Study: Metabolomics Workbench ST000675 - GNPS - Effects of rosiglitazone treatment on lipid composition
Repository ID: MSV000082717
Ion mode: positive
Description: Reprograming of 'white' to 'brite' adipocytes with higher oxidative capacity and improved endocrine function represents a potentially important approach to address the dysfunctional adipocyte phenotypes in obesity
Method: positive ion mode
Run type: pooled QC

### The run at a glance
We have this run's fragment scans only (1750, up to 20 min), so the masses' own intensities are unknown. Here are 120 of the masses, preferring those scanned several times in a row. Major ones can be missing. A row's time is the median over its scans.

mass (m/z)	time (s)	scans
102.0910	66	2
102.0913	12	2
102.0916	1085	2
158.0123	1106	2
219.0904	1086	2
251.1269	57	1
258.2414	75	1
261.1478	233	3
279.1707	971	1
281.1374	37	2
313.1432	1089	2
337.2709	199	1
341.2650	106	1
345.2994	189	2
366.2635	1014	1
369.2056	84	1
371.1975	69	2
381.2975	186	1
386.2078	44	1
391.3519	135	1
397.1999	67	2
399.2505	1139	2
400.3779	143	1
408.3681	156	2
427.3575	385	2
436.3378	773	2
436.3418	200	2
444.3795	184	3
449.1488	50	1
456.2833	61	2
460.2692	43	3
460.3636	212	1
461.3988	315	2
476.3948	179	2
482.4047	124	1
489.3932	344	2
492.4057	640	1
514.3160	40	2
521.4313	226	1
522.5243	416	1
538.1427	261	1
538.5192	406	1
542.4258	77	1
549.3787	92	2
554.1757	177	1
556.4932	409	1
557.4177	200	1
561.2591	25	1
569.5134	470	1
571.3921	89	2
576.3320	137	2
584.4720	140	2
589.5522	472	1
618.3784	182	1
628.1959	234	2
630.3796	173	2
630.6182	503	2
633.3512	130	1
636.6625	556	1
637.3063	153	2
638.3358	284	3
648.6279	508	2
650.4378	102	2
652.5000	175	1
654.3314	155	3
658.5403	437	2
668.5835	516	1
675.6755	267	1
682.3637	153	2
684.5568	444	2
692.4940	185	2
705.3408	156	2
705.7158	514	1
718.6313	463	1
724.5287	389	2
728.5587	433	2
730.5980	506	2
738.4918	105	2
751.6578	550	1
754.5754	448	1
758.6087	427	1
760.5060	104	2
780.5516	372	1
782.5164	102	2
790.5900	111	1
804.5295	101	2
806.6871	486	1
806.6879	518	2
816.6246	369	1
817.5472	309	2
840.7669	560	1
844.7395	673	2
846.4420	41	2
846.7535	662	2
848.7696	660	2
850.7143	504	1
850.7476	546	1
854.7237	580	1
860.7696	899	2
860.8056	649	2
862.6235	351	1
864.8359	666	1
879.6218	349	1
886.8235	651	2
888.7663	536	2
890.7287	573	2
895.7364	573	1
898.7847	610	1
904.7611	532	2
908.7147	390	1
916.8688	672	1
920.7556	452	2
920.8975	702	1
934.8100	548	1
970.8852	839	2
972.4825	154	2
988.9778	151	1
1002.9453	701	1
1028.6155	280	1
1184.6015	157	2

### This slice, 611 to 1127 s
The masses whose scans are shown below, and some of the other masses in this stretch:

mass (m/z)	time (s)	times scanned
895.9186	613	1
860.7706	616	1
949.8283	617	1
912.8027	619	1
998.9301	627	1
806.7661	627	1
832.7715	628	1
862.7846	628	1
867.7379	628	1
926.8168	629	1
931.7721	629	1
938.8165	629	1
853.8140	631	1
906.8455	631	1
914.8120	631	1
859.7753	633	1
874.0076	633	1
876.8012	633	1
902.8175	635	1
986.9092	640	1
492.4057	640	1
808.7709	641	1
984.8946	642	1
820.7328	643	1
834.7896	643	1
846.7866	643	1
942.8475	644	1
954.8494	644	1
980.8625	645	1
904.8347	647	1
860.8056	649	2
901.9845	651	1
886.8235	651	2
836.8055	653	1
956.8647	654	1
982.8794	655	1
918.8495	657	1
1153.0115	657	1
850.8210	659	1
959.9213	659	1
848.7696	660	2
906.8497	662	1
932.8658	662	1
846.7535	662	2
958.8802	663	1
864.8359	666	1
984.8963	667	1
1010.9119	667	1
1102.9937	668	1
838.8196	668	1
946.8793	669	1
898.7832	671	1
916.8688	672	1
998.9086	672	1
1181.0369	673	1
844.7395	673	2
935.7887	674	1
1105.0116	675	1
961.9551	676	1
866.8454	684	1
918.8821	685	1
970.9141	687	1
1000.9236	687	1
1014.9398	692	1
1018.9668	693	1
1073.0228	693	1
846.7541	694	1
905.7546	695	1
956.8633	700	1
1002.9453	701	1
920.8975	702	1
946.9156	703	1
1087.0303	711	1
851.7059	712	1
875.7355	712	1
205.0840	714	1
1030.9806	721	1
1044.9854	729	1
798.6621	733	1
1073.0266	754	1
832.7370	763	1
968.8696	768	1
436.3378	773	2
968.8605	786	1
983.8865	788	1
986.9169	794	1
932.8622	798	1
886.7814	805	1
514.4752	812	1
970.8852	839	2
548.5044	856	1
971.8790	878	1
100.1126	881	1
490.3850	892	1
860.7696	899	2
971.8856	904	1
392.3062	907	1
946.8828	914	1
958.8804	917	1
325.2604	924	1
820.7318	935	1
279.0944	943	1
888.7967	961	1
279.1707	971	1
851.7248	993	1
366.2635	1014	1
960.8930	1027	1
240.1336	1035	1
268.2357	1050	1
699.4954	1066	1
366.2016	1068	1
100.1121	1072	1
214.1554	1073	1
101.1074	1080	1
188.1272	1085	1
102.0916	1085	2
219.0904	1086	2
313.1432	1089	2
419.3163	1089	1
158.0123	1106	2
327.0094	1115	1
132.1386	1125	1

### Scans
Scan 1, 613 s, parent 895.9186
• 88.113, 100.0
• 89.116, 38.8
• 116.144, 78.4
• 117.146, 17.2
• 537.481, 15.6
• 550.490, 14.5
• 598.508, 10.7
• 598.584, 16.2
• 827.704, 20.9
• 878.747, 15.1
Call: Low-mass fragments fit 116.144 C7H18N+, 88.113 C5H14N+. No confident formula. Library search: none.

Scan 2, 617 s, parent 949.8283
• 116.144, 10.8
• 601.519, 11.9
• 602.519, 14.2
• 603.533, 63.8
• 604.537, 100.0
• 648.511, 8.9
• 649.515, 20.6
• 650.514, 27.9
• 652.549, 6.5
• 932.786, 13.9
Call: Low-mass fragments fit 116.144 C7H18N+. No confident formula. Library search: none. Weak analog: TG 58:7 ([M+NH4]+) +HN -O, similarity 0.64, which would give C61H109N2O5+.

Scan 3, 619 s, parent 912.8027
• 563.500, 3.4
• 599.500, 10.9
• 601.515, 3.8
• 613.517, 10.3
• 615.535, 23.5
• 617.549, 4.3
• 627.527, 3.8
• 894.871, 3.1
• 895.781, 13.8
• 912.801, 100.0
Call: Lipid: TG 55:5 (C58H102O6, [M+NH4]+).
Annotated peaks:
- 615.535: C40H71O4+
- 617.549: C40H73O4+
- 627.527: C40H69NO4+•
- 895.781: C58H103O6+
- 912.801: precursor

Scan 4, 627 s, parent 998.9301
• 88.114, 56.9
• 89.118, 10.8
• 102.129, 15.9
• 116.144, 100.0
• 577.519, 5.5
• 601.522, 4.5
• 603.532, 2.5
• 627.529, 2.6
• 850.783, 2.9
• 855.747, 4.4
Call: Low-mass fragments fit 116.144 C7H18N+, 102.129 C6H16N+. No confident formula. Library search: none.

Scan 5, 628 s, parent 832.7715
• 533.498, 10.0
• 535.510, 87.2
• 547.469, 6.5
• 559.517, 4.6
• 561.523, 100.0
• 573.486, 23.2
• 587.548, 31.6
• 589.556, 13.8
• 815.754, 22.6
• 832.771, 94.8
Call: The ion is best explained as C53H102NO5+.
Annotated peaks:
- 535.510: C35H67O3+
- 561.523: C37H69O3+
- 589.556: C39H73O3+
- 815.754: C53H99O5+
- 832.771: precursor

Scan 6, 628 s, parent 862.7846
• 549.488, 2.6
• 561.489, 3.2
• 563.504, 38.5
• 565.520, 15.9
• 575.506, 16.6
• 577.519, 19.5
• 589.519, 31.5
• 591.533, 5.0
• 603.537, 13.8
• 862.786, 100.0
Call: Level 3: TG 51:2 | C54H100O6 | [M+NH4]+.
Annotated peaks:
- 549.488: C35H65O4+
- 561.489: C36H65O4+
- 563.504: C36H67O4+
- 565.520: C36H69O4+
- 575.506: C37H67O4+
- 577.519: C37H69O4+
- 589.519: C38H69O4+
- 591.533: C38H71O4+
- 603.537: C39H71O4+
- 862.786: precursor

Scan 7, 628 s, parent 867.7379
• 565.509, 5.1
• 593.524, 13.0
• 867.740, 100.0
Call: Elutes with scan 6, and the two masses fit one molecule, C54H100O6, as [M+NH4]+ there and [M+Na]+ here. That would make the ion C54H100NaO6+.

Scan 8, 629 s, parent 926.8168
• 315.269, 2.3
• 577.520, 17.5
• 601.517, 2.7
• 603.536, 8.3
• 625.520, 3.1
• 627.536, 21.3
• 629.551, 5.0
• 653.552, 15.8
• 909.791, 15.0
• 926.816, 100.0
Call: Level 3: TG 56:5 | C59H104O6 | [M+NH4]+. Only the total of carbons and double bonds is known.
Annotated peaks:
- 315.269: C22H35O+
- 577.520: C37H69O4+
- 601.517: C39H69O4+
- 603.536: C39H71O4+
- 625.520: C41H69O4+
- 627.536: C41H71O4+
- 629.551: C41H73O4+
- 653.552: C43H73O4+
- 909.791: C59H105O6+
- 926.816: precursor

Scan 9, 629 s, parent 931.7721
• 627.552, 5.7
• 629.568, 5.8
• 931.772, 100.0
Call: Comes out with scan 8, and together they fit one molecule, C59H104O6, as [M+NH4]+ there and [M+Na]+ here. That would make the ion C59H104NaO6+.
Annotated peaks:
- 627.552: C43H72NaO+
- 931.772: precursor

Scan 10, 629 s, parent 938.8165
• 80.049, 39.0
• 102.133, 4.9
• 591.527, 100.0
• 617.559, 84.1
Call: Best ion formula, uncertain: C60H108NO6+. (p = 0.84) Likely class: Glycerolipids.

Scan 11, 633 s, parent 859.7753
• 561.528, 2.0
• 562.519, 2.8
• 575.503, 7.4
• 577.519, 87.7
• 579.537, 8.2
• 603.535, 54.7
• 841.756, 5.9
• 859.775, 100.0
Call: Likely formula C55H102O6 ([M+H]+, ion C55H103O6+). (p = 0.99). Likely class: Glycerolipids.
Annotated peaks:
- 575.503: C37H67O4+
- 577.519: C37H69O4+
- 579.537: C37H71O4+
- 603.535: C39H71O4+
- 859.775: precursor

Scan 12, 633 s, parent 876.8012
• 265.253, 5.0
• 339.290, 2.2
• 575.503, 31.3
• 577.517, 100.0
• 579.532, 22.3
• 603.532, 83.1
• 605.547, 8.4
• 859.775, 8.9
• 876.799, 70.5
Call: Appears at about the same time as scan 11, and the two masses fit one molecule, C55H102O6, as [M+H]+ there and [M+NH4]+ here. triacylglycerol; TG 52:2; C55H102O6; [M+NH4]+.
Annotated peaks:
- 265.253: C18H33O+
- 575.503: C37H67O4+
- 577.517: C37H69O4+
- 859.775: C55H103O6+
- 876.799: precursor

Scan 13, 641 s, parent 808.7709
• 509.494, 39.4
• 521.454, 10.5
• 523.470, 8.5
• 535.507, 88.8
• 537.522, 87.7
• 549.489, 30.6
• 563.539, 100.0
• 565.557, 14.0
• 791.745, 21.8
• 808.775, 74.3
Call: Likely formula C51H98O5 ([M+NH4]+, ion C51H102NO5+). (p = 1.00). Likely class: Glycerolipids.
Annotated peaks:
- 509.494: C33H65O3+
- 535.507: C35H67O3+
- 537.522: C35H69O3+
- 563.539: C37H71O3+
- 565.557: C37H73O3+
- 808.775: precursor

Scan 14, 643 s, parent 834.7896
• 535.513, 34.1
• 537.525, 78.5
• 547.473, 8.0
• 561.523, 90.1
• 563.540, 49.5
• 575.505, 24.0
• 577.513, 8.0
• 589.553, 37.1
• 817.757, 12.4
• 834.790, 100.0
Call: Likely formula C53H100O5 ([M+NH4]+, ion C53H104NO5+). (p = 0.99). Likely class: Glycerolipids.
Annotated peaks:
- 535.513: C35H67O3+
- 537.525: C35H69O3+
- 561.523: C37H69O3+
- 563.540: C37H71O3+
- 834.790: precursor

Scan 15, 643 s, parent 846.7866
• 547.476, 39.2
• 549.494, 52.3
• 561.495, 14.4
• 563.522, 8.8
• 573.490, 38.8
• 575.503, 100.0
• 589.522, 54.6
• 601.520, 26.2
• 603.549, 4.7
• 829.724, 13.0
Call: Best ion formula, uncertain: C54H104NO5+.
Annotated peaks:
- 547.476: C35H63O4+
- 575.503: C37H67O4+
- 589.522: C38H69O4+

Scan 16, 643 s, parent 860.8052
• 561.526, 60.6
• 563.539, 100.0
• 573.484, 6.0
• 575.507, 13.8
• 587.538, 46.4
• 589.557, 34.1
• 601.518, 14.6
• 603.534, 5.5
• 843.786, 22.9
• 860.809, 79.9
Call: [M+NH4]+ of C55H102O5. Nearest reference: TG O-52:3; the fit is partial.
Annotated peaks:
- 563.539: C37H71O3+
- 575.507: C37H67O4+
- 587.538: C39H71O3+
- 860.809: precursor

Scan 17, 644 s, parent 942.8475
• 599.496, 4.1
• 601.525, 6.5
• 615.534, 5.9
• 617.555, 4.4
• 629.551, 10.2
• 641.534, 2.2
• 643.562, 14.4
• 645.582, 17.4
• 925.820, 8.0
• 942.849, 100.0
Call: Level 3: TG 57:4 | C60H108O6 | [M+NH4]+. Only the total of carbons and double bonds is known.
Annotated peaks:
- 615.534: C40H71O4+
- 617.555: C40H73O4+
- 629.551: C41H73O4+
- 645.582: C42H77O4+
- 925.820: C60H109O6+
- 942.849: precursor

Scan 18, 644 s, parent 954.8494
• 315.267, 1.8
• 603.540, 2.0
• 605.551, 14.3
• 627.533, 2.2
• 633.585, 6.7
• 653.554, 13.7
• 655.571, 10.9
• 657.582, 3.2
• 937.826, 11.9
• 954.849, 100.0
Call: Lipid: TG 58:5 (C61H108O6, [M+NH4]+). Only the total of carbons and double bonds is known.
Annotated peaks:
- 605.551: C39H73O4+
- 627.533: C41H71O4+
- 633.585: C41H77O4+
- 653.554: C43H73O4+
- 655.571: C43H75O4+
- 657.582: C43H77O4+
- 937.826: C61H109O6+
- 954.849: precursor

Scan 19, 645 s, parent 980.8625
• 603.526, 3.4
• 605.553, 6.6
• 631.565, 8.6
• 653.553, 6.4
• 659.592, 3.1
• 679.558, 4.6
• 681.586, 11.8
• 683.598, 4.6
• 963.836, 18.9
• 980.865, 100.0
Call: Ion formula C63H114NO6+; adduct and structure open. (p = 0.99). Likely class: Glycerolipids.
Annotated peaks:
- 603.526: C38H69NO4+•
- 605.553: C39H73O4+
- 631.565: C41H75O4+
- 653.553: C43H73O4+
- 679.558: C44H73NO4+•
- 681.586: C45H77O4+
- 683.598: C45H79O4+
- 963.836: C63H111O6+
- 980.865: precursor

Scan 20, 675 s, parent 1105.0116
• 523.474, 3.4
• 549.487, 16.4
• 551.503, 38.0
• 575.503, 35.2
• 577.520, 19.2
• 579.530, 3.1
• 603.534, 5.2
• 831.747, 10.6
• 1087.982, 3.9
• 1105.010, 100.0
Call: Ion formula C69H134NO8+; adduct and structure open.

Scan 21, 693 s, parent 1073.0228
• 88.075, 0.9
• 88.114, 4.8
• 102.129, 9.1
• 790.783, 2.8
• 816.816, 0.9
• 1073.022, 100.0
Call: Low-mass fragments fit 102.129 C6H16N+, 88.075 C4H10NO+. No confident formula. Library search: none.

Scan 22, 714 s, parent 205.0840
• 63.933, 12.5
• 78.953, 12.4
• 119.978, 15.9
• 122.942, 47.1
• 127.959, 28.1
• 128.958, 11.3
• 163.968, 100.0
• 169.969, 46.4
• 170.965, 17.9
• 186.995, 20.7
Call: Likely inorganic or metal-containing ion. (p = 0.80)

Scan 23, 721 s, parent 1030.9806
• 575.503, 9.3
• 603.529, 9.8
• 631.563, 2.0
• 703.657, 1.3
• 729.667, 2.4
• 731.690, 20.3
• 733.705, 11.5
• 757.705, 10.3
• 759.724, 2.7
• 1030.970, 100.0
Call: Best ion formula, uncertain: C66H128NO6+.
Annotated peaks:
- 575.503: C37H67O4+
- 703.657: C46H87O4+
- 729.667: C47H87NO4+•
- 731.690: C48H91O4+
- 733.705: C48H93O4+
- 757.705: C50H93O4+
- 759.724: C50H95O4+
- 1030.970: precursor

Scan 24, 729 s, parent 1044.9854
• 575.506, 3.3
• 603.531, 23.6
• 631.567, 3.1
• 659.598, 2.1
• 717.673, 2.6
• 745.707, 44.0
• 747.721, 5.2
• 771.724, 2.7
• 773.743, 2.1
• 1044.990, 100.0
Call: Best ion formula, uncertain: C67H130NO6+.
Annotated peaks:
- 575.506: C37H67O4+
- 631.567: C41H75O4+
- 659.598: C43H79O4+
- 717.673: C47H89O4+
- 745.707: C49H93O4+
- 747.721: C49H95O4+
- 771.724: C51H95O4+
- 773.743: C51H97O4+
- 1044.990: precursor

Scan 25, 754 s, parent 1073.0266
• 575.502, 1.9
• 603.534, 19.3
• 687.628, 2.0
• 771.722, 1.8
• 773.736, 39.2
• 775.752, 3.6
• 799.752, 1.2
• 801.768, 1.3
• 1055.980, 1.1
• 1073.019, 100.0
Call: Best ion formula, uncertain: C69H134NO6+.
Annotated peaks:
- 603.534: C39H71O4+
- 687.628: C45H83O4+
- 771.722: C51H95O4+
- 773.736: C51H97O4+
- 775.752: C51H99O4+
- 1073.019: precursor

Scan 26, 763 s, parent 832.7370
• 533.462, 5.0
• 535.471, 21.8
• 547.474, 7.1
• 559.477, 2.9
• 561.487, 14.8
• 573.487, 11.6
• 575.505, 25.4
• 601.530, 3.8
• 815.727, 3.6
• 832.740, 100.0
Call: Level 3: TG 49:3 | C52H94O6 | [M+NH4]+.
Annotated peaks:
- 535.471: C34H63O4+
- 547.474: C35H63O4+
- 561.487: C36H65O4+
- 573.487: C37H65O4+
- 575.505: C37H67O4+
- 832.740: precursor

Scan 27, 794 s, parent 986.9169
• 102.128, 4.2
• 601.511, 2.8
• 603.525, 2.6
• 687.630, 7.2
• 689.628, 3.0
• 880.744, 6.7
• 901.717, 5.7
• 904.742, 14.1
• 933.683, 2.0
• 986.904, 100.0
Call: Low-mass fragments fit 102.128 C6H16N+. No confident formula. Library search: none.

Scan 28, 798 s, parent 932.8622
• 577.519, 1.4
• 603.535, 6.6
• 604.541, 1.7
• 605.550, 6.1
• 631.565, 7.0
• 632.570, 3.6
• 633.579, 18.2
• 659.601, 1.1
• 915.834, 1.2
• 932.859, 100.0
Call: Lipid: TG 56:2 (C59H110O6, [M+NH4]+).
Annotated peaks:
- 577.519: C37H69O4+
- 603.535: C39H71O4+
- 605.550: C39H73O4+
- 631.565: C41H75O4+
- 659.601: C43H79O4+
- 915.834: C59H111O6+
- 932.859: precursor

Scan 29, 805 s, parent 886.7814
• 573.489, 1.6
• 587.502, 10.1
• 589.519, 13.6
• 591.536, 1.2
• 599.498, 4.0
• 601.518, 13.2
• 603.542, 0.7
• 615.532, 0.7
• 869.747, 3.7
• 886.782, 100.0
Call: Ion formula C56H104NO6+; adduct and structure open. (p = 0.99).
Annotated peaks:
- 573.489: C37H65O4+
- 587.502: C38H67O4+
- 589.519: C38H69O4+
- 591.536: C38H71O4+
- 601.518: C39H69O4+
- 886.782: precursor

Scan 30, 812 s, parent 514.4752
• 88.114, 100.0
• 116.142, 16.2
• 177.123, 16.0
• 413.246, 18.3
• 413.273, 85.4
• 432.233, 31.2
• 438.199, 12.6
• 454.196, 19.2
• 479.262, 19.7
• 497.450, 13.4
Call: Losses from the precursor: NH3 to 497.450. No confident formula. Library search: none.

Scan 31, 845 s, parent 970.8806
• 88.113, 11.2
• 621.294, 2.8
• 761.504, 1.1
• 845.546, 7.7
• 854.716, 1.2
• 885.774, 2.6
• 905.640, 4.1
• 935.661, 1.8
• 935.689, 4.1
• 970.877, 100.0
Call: Best ion formula, uncertain: C62H116NO6+.

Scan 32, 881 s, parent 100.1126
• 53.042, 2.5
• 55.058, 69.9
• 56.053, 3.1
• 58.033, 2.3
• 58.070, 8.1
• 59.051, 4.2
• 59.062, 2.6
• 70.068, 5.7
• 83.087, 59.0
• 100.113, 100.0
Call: Ion formula C6H14N+; adduct and structure open.

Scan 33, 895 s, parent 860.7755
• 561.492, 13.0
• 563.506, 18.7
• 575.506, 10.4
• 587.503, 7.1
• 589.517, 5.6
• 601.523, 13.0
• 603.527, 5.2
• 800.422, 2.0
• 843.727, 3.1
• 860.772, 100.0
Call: Ion formula C54H102NO6+; adduct and structure open. (p = 1.00). Likely class: Glycerolipids.
Annotated peaks:
- 561.492: C36H65O4+
- 563.506: C36H67O4+
- 575.506: C37H67O4+
- 587.503: C38H67O4+
- 601.523: C39H69O4+
- 603.527: C38H69NO4+•
- 860.772: precursor

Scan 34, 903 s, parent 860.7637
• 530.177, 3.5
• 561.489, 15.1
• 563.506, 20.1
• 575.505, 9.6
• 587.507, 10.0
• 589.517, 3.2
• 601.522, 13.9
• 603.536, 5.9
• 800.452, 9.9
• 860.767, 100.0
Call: Likely formula C54H98O6 ([M+NH4]+, ion C54H102NO6+). (p = 0.95). Likely class: Glycerolipids.
Annotated peaks:
- 561.489: C36H65O4+
- 563.506: C36H67O4+
- 575.505: C37H67O4+
- 587.507: C38H67O4+
- 589.517: C38H69O4+
- 601.522: C39H69O4+
- 603.536: C39H71O4+
- 860.767: precursor

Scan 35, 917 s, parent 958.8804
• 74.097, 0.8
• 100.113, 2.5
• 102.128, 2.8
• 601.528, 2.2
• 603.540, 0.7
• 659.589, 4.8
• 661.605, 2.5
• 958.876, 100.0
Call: Ion formula C61H116NO6+; adduct and structure open. (p = 0.98). Likely class: Glycerolipids.
Annotated peaks:
- 659.589: C42H77NO4+•
- 661.605: C42H79NO4+•
- 958.876: precursor

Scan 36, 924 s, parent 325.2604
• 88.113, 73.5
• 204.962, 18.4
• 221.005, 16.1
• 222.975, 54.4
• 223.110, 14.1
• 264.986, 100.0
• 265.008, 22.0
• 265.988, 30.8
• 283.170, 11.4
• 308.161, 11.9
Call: Low-mass fragments fit 88.113 C5H14N+. No confident formula. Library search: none.

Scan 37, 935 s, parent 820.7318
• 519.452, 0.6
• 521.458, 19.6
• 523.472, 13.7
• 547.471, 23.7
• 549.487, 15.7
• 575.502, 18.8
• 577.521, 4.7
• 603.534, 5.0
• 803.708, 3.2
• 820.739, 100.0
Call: Likely formula C51H94O6 ([M+NH4]+, ion C51H98NO6+). (p = 0.99). Likely class: Glycerolipids.
Annotated peaks:
- 521.458: C33H61O4+
- 523.472: C33H63O4+
- 547.471: C35H63O4+
- 549.487: C35H65O4+
- 575.502: C37H67O4+
- 577.521: C37H69O4+
- 603.534: C39H71O4+
- 820.739: precursor

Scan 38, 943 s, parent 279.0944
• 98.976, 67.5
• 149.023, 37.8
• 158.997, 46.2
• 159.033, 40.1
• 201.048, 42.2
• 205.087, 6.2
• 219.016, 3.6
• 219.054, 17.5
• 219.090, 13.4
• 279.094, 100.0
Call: Ion formula C18H16OP+; adduct and structure open. Much of the strong signal is not assigned to this ion.

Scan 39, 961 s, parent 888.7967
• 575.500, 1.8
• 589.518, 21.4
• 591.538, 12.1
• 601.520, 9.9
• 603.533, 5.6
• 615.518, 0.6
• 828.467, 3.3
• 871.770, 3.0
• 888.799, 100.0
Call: triacylglycerol; TG 53:3; C56H102O6; [M+NH4]+.
Annotated peaks:
- 589.518: C38H69O4+
- 591.538: C38H71O4+
- 601.520: C39H69O4+
- 603.533: C39H71O4+
- 888.799: precursor

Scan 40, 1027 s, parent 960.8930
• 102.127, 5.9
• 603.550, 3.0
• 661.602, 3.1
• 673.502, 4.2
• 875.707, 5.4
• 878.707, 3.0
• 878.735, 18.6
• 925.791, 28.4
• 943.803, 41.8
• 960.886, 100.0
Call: Best ion formula, uncertain: C61H118NO6+.

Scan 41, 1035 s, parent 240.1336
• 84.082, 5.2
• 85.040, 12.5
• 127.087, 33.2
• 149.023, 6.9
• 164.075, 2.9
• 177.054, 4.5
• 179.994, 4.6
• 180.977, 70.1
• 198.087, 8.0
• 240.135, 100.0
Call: Losses from the precursor: C3H6 to 198.087. Low-mass fragments fit 85.040 C3H5N2O+. No confident formula. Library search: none.

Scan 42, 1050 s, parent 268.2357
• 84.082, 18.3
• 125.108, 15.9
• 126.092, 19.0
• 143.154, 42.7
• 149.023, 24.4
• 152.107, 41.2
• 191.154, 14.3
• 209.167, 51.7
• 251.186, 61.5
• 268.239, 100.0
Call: Low-mass fragments fit 143.154 C8H19N2+. No confident formula. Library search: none.

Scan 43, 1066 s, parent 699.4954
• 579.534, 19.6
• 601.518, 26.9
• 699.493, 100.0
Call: Likely formula C37H73O8P ([M+Na]+, ion C37H73NaO8P+). (p = 0.99). Likely class: Glycerophospholipids.
Annotated peaks:
- 579.534: C35H72NaO4+
- 601.518: C37H70NaO4+
- 699.493: precursor

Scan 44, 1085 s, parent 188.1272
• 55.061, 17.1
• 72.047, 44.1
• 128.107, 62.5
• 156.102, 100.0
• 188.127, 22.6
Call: Likely formula C9H17NO3 ([M+H]+, ion C9H18NO3+). (p = 0.96).
Annotated peaks:
- 128.107: C7H14NO+
- 156.102: C8H14NO2+
- 188.127: precursor
Chance of each structure for C9H17NO3 [M+H]+:
- methyl 6-(dimethylamino)-6-oxohexanoate, COC(=O)CCCCC(=O)N(C)C: 7%
- 7-(dimethylamino)-7-oxoheptanoic acid, CN(C)C(=O)CCCCCC(=O)O: 6%
- methyl 5-(dimethylamino)-2-methyl-5-oxopentanoate, COC(=O)C(C)CCC(=O)N(C)C: 5%
- something else: 82%

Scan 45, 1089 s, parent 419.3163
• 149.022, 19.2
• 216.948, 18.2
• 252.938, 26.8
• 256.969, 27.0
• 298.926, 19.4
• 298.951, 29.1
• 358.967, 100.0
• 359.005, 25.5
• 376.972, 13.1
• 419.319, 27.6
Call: Best ion formula, uncertain: C26H43O4+. Much of the strong signal is not assigned to this ion.

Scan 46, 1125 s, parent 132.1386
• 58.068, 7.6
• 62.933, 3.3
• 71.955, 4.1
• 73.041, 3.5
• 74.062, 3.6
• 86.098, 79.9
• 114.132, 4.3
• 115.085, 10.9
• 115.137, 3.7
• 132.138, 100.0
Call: Best ion formula, uncertain: C7H18NO+. The call may need more than this one scan.

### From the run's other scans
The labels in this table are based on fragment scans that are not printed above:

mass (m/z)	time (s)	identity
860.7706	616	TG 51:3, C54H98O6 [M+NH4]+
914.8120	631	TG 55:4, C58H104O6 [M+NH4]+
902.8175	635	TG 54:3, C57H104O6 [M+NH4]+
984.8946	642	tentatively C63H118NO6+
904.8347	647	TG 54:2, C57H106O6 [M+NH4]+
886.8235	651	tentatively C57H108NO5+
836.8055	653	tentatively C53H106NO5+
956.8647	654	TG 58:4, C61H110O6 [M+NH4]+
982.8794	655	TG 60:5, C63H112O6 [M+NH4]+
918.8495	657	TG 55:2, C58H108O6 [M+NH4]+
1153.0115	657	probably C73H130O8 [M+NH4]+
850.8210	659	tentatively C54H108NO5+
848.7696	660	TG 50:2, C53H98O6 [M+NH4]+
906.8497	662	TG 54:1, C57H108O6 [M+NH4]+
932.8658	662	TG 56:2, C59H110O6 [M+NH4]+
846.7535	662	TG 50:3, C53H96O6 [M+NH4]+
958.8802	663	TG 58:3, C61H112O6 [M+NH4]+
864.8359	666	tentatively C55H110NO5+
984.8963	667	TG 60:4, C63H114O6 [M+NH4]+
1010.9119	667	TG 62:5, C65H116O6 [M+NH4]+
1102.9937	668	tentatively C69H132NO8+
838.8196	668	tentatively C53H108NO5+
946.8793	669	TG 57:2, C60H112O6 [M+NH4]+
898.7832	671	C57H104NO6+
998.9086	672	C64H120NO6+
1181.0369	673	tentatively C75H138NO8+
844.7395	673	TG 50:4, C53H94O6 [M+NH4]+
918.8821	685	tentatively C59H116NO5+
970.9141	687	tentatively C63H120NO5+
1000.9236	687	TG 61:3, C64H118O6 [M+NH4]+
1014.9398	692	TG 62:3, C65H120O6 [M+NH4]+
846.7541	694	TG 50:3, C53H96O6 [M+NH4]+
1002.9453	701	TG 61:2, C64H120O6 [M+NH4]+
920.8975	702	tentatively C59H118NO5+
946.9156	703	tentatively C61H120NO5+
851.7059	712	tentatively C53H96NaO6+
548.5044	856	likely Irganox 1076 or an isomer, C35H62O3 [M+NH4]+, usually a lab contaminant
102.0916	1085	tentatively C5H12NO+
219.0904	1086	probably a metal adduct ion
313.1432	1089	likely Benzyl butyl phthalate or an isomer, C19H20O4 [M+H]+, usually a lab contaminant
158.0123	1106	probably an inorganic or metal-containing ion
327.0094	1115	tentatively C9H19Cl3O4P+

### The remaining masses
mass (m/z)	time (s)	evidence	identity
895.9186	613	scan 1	unknown
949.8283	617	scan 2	unknown
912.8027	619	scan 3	TG 55:5, C58H102O6 [M+NH4]+
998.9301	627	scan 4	unknown
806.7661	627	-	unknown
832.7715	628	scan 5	C53H102NO5+
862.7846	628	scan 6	TG 51:2, C54H100O6 [M+NH4]+
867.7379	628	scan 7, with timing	probably [M+Na]+ of the molecule that gives 862.7846 (TG 51:2)
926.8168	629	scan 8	TG 56:5, C59H104O6 [M+NH4]+
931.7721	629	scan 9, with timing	probably [M+Na]+ of the molecule that gives 926.8168 (TG 56:5)
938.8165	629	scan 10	tentatively C60H108NO6+
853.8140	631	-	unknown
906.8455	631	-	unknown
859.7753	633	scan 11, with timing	probably [M+H]+ of the molecule that gives 876.8012 (TG 52:2)
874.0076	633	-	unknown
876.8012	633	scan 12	TG 52:2, C55H102O6 [M+NH4]+
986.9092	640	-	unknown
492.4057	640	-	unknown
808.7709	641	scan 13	probably C51H98O5 [M+NH4]+
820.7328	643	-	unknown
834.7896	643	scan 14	probably C53H100O5 [M+NH4]+
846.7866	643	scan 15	tentatively C54H104NO5+
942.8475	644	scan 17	TG 57:4, C60H108O6 [M+NH4]+
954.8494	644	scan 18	TG 58:5, C61H108O6 [M+NH4]+
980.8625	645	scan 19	C63H114NO6+
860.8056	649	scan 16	tentatively TG O-52:3 or an isomer, C55H102O5 [M+NH4]+
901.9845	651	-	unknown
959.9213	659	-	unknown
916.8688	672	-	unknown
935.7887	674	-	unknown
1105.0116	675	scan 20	probably C69H134NO8+
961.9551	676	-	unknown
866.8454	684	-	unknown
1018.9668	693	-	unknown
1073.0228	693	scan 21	unknown
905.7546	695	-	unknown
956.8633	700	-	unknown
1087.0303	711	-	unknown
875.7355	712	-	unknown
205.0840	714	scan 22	probably an inorganic or metal-containing ion
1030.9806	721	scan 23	tentatively C66H128NO6+
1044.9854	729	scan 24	tentatively C67H130NO6+
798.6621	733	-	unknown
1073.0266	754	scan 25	tentatively C69H134NO6+
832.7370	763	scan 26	TG 49:3, C52H94O6 [M+NH4]+
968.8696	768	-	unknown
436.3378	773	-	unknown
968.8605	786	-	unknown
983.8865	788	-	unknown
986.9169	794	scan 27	unknown
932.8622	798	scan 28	TG 56:2, C59H110O6 [M+NH4]+
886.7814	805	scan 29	C56H104NO6+
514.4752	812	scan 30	unknown
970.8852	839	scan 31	tentatively C62H116NO6+
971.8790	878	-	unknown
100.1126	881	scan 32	probably C6H14N+
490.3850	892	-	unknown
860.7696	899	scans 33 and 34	probably C54H98O6 [M+NH4]+
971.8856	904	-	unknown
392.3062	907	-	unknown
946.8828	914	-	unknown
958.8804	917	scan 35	C61H116NO6+
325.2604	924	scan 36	unknown
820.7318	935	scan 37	probably C51H94O6 [M+NH4]+
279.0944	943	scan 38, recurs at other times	probably C18H16OP+ (the spectrum may be mixed) (perhaps background, or a peak's tail)
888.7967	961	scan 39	TG 53:3, C56H102O6 [M+NH4]+
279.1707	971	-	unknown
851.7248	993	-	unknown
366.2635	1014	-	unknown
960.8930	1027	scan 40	tentatively C61H118NO6+
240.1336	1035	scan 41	unknown
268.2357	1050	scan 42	unknown
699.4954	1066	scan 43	probably C37H73O8P [M+Na]+
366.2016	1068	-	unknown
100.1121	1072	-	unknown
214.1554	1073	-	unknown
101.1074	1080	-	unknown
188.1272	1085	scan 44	probably C9H17NO3 [M+H]+
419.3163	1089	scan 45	tentatively C26H43O4+ (the spectrum may be mixed)
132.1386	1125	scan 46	tentatively C7H18NO+

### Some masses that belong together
- At 628 s, 2 masses probably come from one molecule, TG 51:2 (C54H100O6): 862.7846 [M+NH4]+ and 867.7379 [M+Na]+.
- At 629 s, 2 masses probably come from one molecule, TG 56:5 (C59H104O6): 926.8168 [M+NH4]+ and 931.7721 [M+Na]+.
- At 633 s, 2 masses probably come from one molecule, TG 52:2 (C55H102O6): 876.8012 [M+NH4]+ and 859.7753 [M+H]+.